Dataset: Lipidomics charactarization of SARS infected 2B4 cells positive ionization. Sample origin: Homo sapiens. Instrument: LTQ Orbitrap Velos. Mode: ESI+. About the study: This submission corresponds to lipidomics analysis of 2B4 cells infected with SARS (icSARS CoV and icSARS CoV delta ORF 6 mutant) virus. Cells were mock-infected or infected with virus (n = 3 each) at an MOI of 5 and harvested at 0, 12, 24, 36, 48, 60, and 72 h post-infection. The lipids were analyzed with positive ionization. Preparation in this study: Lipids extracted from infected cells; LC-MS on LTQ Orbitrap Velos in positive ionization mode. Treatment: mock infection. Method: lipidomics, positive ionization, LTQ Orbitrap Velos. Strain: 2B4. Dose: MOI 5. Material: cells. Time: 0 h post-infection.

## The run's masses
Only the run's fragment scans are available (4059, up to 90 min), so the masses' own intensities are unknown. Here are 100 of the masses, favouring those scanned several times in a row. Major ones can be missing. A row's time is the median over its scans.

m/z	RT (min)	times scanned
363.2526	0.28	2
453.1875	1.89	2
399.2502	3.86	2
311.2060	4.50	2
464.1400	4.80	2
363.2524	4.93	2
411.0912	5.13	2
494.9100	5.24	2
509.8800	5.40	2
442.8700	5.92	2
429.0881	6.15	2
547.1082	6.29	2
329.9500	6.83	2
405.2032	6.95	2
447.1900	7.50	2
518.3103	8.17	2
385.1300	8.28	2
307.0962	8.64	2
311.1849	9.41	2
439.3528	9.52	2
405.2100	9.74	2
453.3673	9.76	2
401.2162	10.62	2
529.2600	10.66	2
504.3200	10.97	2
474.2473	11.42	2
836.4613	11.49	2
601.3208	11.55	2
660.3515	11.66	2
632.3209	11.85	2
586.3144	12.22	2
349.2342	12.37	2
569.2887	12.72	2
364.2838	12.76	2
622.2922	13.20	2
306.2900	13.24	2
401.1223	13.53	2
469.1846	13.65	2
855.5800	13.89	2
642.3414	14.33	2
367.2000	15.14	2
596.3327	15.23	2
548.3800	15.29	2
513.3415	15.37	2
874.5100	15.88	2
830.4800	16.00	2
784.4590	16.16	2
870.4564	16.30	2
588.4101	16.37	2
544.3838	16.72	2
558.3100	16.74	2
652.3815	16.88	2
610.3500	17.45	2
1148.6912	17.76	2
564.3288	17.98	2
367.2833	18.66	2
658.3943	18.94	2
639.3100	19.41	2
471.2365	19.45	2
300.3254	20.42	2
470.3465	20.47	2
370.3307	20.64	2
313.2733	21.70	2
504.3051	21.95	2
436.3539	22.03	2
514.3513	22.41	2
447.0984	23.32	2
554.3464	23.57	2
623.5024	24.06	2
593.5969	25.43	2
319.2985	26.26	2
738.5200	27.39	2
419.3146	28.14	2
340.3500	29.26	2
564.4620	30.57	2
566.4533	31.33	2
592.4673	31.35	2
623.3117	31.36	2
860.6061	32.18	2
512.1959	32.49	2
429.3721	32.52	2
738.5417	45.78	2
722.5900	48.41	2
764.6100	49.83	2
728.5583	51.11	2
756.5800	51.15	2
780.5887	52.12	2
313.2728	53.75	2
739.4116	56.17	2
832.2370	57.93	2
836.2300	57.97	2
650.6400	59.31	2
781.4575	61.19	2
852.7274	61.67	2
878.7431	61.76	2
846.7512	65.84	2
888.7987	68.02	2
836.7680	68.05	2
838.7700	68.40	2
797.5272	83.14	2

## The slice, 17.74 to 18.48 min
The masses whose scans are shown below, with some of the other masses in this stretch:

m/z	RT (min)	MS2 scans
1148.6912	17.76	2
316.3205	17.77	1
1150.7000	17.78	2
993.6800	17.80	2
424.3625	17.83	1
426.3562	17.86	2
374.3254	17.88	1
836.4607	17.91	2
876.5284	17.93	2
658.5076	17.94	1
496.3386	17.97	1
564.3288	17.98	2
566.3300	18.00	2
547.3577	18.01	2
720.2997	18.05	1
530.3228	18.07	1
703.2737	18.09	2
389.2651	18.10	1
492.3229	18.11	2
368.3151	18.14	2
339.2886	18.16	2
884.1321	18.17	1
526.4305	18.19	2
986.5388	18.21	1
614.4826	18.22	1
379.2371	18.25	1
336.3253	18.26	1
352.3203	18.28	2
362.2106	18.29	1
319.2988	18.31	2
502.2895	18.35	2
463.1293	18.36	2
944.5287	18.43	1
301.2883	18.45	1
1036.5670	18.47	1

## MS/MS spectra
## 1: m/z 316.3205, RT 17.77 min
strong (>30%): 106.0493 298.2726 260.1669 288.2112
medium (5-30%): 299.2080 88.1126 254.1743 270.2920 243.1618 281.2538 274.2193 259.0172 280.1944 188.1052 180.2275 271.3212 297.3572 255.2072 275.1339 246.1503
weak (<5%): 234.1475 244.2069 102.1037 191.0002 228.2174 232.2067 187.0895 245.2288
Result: Ion formula probably C19H42NO2+.

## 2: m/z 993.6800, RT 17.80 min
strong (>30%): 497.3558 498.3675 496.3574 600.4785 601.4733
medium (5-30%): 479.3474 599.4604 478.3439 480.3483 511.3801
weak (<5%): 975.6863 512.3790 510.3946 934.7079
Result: Ion formula probably C48H101N2O14P2+. The selected precursor is its M+2 isotope peak.

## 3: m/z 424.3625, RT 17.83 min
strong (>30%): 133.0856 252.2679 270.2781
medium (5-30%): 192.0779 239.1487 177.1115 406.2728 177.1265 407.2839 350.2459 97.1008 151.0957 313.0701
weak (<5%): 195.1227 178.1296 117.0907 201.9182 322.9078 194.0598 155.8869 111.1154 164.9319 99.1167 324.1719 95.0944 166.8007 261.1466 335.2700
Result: Likely Laureth-5, CCCCCCCCCCCCOCCOCCOCCOCCOCCO or a close isomer (C22H46O6, [M+NH4]+).

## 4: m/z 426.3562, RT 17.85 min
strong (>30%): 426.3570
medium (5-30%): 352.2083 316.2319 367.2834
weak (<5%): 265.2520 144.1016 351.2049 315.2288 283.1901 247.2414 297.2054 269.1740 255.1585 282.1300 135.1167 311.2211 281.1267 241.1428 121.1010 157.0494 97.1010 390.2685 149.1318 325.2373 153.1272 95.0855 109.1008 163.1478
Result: Composition C25H48NO4+; not identified further.

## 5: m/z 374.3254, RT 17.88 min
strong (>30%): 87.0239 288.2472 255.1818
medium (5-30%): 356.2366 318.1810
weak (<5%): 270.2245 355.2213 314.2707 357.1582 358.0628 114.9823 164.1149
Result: Composition C21H44NO4+; not identified further. A better scan would help confirm this.

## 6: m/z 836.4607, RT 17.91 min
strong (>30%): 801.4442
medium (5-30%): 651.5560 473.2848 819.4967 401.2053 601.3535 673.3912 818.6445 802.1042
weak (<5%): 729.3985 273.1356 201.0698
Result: Ion formula probably C40H70NO17+. A better scan would help confirm this.

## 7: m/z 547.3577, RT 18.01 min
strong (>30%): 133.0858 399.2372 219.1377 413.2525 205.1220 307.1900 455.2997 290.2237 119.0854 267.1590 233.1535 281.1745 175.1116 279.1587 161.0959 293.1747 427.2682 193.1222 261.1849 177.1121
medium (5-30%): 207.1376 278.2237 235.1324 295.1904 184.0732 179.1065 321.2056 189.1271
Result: Candidate ion formulas, none certain: C27H51N2O9+ 0.47. By mass alone: 133.0858 C6H13O3+, 119.0854 C9H11+. Often a marker: 133.0858 (polyethylene glycol unit); isomers are possible.

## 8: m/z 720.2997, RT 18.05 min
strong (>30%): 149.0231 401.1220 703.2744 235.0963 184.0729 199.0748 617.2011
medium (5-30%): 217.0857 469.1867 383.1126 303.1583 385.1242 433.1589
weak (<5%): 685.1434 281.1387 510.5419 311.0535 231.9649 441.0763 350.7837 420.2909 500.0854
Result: Candidate ion formulas, none certain: C39H46NO12+ 0.73; C40H50NO7S2+ 0.10. Assuming C39H46NO12+: peaks explained: 703.2744 C39H43O12+, 617.2011 C34H33O11+, 469.1867 C26H29O8+, 401.1220 C21H21O8+, 383.1126 C21H19O7+, 303.1583 C18H23O4+, 281.1387 C15H21O5+, 235.0963 C13H15O4+, 217.0857 C13H13O3+, 199.0748 C13H11O2+, 149.0231 C8H5O3+. Precursor loses NH3 to 703.2744.

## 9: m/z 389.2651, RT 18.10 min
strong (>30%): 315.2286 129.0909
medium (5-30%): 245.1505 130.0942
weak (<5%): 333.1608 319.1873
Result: Candidate ion formulas, none certain: C22H38NaO4+ 0.18. By mass alone: 129.0909 C7H13O2+.

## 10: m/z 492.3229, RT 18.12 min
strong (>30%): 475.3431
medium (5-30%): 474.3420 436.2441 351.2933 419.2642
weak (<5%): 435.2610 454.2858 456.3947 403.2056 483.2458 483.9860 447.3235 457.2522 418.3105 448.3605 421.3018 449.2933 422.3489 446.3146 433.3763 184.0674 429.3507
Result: Ion formula probably C28H47NO4P+. Another ion of the same compound would help confirm this. Much of the strong signal is not assigned to this ion.

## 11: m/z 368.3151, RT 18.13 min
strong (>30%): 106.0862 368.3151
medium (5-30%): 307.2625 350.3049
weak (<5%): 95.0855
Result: Tentatively the lipid FA 18:2 amide of diethanolamine (C22H41NO3, [M+H]+).
Assigned peaks:
m/z 106.0862 C4H12NO2+
m/z 307.2625 C20H35O2+ loss of C2H7NO
m/z 350.3049 C22H40NO2+ loss of H2O
m/z 368.3151 C22H42NO3+ (precursor)

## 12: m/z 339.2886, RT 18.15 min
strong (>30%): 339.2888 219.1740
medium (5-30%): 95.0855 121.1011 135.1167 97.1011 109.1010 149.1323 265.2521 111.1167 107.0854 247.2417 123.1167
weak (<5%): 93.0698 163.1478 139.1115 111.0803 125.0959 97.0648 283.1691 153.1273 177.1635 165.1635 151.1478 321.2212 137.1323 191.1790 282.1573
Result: Composition C21H39O3+; not identified further.
Assigned peaks:
m/z 93.0698 C7H9+
m/z 95.0855 C7H11+
m/z 97.0648 C6H9O+
m/z 97.1011 C7H13+
m/z 107.0854 C8H11+
m/z 109.1010 C8H13+
m/z 111.0803 C7H11O+
m/z 111.1167 C8H15+
m/z 121.1011 C9H13+
m/z 123.1167 C9H15+
m/z 125.0959 C8H13O+
m/z 135.1167 C10H15+
m/z 137.1323 C10H17+
m/z 139.1115 C9H15O+
m/z 149.1323 C11H17+
m/z 151.1478 C11H19+
m/z 153.1273 C10H17O+
m/z 163.1478 C12H19+
m/z 165.1635 C12H21+
m/z 177.1635 C13H21+
m/z 191.1790 C14H23+
m/z 247.2417 C18H31+ loss of C3H8O3
m/z 265.2521 C18H33O+ loss of C3H6O2
m/z 339.2888 C21H39O3+ (precursor)

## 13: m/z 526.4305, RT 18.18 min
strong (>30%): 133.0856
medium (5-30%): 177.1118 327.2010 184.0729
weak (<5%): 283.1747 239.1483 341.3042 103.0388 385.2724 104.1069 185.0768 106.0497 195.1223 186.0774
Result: Ion C27H60NO8+, likely [M+NH4]+ of C27H56O8; structure open.
Assigned peaks:
m/z 239.1483 C10H23O6+
m/z 283.1747 C12H27O7+
m/z 327.2010 C14H31O8+
Ranked candidates for C27H56O8 [M+NH4]+:
0.17 CCCCCCCCCCCCCOCCOCCOCCOCCOCCOCCOCCO
0.09 CCCCCCCCCCCC(C)OCCOCCOCCOCCOCCOCCOCCO (in silico)
0.74 not listed

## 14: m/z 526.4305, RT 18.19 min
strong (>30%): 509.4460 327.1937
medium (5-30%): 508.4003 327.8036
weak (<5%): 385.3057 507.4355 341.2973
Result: Composition C27H60NO8+; not identified further. A better scan would help confirm this. Much of the strong signal is not assigned to this ion.

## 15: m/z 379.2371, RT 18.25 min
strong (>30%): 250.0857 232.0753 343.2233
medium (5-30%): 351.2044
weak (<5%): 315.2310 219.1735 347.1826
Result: [M+NH4]+ of C24H27NO2, probably Octocrylene, CCCCC(CC)COC(=O)C(C#N)=C(c1ccccc1)c1ccccc1.

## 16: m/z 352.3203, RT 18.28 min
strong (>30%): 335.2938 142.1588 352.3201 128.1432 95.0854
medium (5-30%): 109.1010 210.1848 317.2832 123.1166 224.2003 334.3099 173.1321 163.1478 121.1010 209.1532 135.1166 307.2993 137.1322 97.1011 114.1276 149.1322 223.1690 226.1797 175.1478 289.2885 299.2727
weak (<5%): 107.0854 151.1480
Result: Composition C22H42NO2+; not identified further.
Assigned peaks:
m/z 95.0854 C7H11+
m/z 97.1011 C7H13+
m/z 107.0854 C8H11+
m/z 109.1010 C8H13+
m/z 114.1276 C7H16N+
m/z 121.1010 C9H13+
m/z 123.1166 C9H15+
m/z 128.1432 C8H18N+
m/z 135.1166 C10H15+
m/z 137.1322 C10H17+
m/z 142.1588 C9H20N+
m/z 149.1322 C11H17+
m/z 151.1480 C11H19+
m/z 163.1478 C12H19+
m/z 173.1321 C13H17+
m/z 175.1478 C13H19+
m/z 209.1532 C13H21O2+
m/z 210.1848 C13H24NO+
m/z 223.1690 C14H23O2+
m/z 224.2003 C14H26NO+
m/z 226.1797 C13H24NO2+
m/z 289.2885 C21H37+ loss of CH5NO2
m/z 299.2727 C22H35+ loss of 2 H2O + NH3
m/z 307.2993 C21H39O+ loss of CH3NO
m/z 317.2832 C22H37O+ loss of H2O + NH3
m/z 334.3099 C22H40NO+ loss of H2O
m/z 335.2938 C22H39O2+ loss of NH3
m/z 352.3201 C22H42NO2+ (precursor)

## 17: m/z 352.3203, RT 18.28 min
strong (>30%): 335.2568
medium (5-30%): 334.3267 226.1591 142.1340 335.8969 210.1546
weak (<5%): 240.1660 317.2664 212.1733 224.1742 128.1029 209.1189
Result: Composition C22H42NO2+; not identified further. A better scan would help confirm this. Much of the strong signal is not assigned to this ion.

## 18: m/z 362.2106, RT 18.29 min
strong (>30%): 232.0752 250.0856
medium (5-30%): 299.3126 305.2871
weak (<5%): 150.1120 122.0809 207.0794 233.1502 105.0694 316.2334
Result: Comes out with scan 15, and the two masses fit one molecule, C24H27NO2, as [M+NH4]+ there and [M+H]+ here. [M+H]+ of C24H27NO2: Octocrylene, CCCCC(CC)COC(=O)C(C#N)=C(c1ccccc1)c1ccccc1.
Assigned peaks:
m/z 232.0752 C16H10NO+ (piece *C(=O)C(C#N)=C(c1ccccc1)c1ccccc1)
m/z 250.0856 C16H12NO2+ (piece *OC(=O)C(C#N)=C(c1ccccc1)c1ccccc1)
Ranked candidates for C24H27NO2 [M+H]+:
0.92 Octocrylene, CCCCC(CC)COC(=O)C(C#N)=C(c1ccccc1)c1ccccc1
0.08 not listed

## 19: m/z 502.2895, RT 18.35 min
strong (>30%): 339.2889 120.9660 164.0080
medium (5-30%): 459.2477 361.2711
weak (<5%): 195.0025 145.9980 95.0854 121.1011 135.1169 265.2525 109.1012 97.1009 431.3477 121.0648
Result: Ion C23H46NNaO7P+, likely [M+Na]+ of C23H46NO7P; structure open.
Assigned peaks:
m/z 164.0080 C2H8NNaO4P+
m/z 195.0025 C3H9NaO6P+
m/z 339.2889 C21H39O3+
m/z 361.2711 C21H38NaO3+
m/z 459.2477 C21H41NaO7P+ loss of C2H5N

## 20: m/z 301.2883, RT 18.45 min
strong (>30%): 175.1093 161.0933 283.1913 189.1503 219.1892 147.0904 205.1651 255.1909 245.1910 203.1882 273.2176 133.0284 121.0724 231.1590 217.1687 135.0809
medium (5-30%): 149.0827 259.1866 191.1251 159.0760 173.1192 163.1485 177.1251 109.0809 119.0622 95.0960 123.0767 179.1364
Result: Composition C22H37+; not identified further. A better scan would help confirm this. Much of the strong signal is not assigned to this ion.

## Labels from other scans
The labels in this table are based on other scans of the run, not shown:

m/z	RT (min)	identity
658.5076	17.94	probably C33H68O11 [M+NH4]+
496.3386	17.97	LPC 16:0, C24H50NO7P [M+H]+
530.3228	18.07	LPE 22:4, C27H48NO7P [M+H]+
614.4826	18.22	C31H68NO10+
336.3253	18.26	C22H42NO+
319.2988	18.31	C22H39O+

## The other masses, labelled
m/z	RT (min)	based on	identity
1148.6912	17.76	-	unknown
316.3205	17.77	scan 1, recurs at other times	tentatively C19H42NO2+ (perhaps background, or a peak's tail)
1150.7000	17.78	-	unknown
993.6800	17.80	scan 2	perhaps an isotope peak of C48H101N2O14P2+
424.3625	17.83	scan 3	likely Laureth-5 or an isomer, C22H46O6 [M+NH4]+, usually a lab contaminant
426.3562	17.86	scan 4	probably C25H48NO4+
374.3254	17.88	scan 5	probably C21H44NO4+
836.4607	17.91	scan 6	tentatively C40H70NO17+
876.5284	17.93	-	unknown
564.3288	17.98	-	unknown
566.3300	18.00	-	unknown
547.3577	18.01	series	likely a PEG-type polymer or detergent, one of a series with steps of C2H4O
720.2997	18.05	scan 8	unknown
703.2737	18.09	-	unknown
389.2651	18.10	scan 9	unknown
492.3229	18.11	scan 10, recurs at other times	tentatively C28H47NO4P+ (the spectrum may be mixed) (perhaps background, or a peak's tail)
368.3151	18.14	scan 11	tentatively FA 18:2 amide of diethanolamine, C22H41NO3 [M+H]+, usually a lab contaminant
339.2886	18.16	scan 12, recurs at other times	C21H39O3+ (perhaps background, or a peak's tail)
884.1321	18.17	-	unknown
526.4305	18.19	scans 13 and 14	probably C27H56O8 [M+NH4]+
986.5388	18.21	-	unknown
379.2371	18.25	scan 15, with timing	probably [M+NH4]+ of the molecule that gives 362.2106 (Octocrylene), usually a lab contaminant
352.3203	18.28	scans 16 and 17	C22H42NO2+
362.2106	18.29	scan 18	Octocrylene, C24H27NO2 [M+H]+, usually a lab contaminant
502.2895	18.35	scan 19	probably C23H46NO7P [M+Na]+
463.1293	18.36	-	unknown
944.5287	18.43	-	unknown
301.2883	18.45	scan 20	probably C22H37+ (the spectrum may be mixed)
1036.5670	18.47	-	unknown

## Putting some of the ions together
- At 18.29 min, 2 masses probably come from one molecule, Octocrylene (C24H27NO2), usually a lab contaminant: 362.2106 [M+H]+ and 379.2371 [M+NH4]+.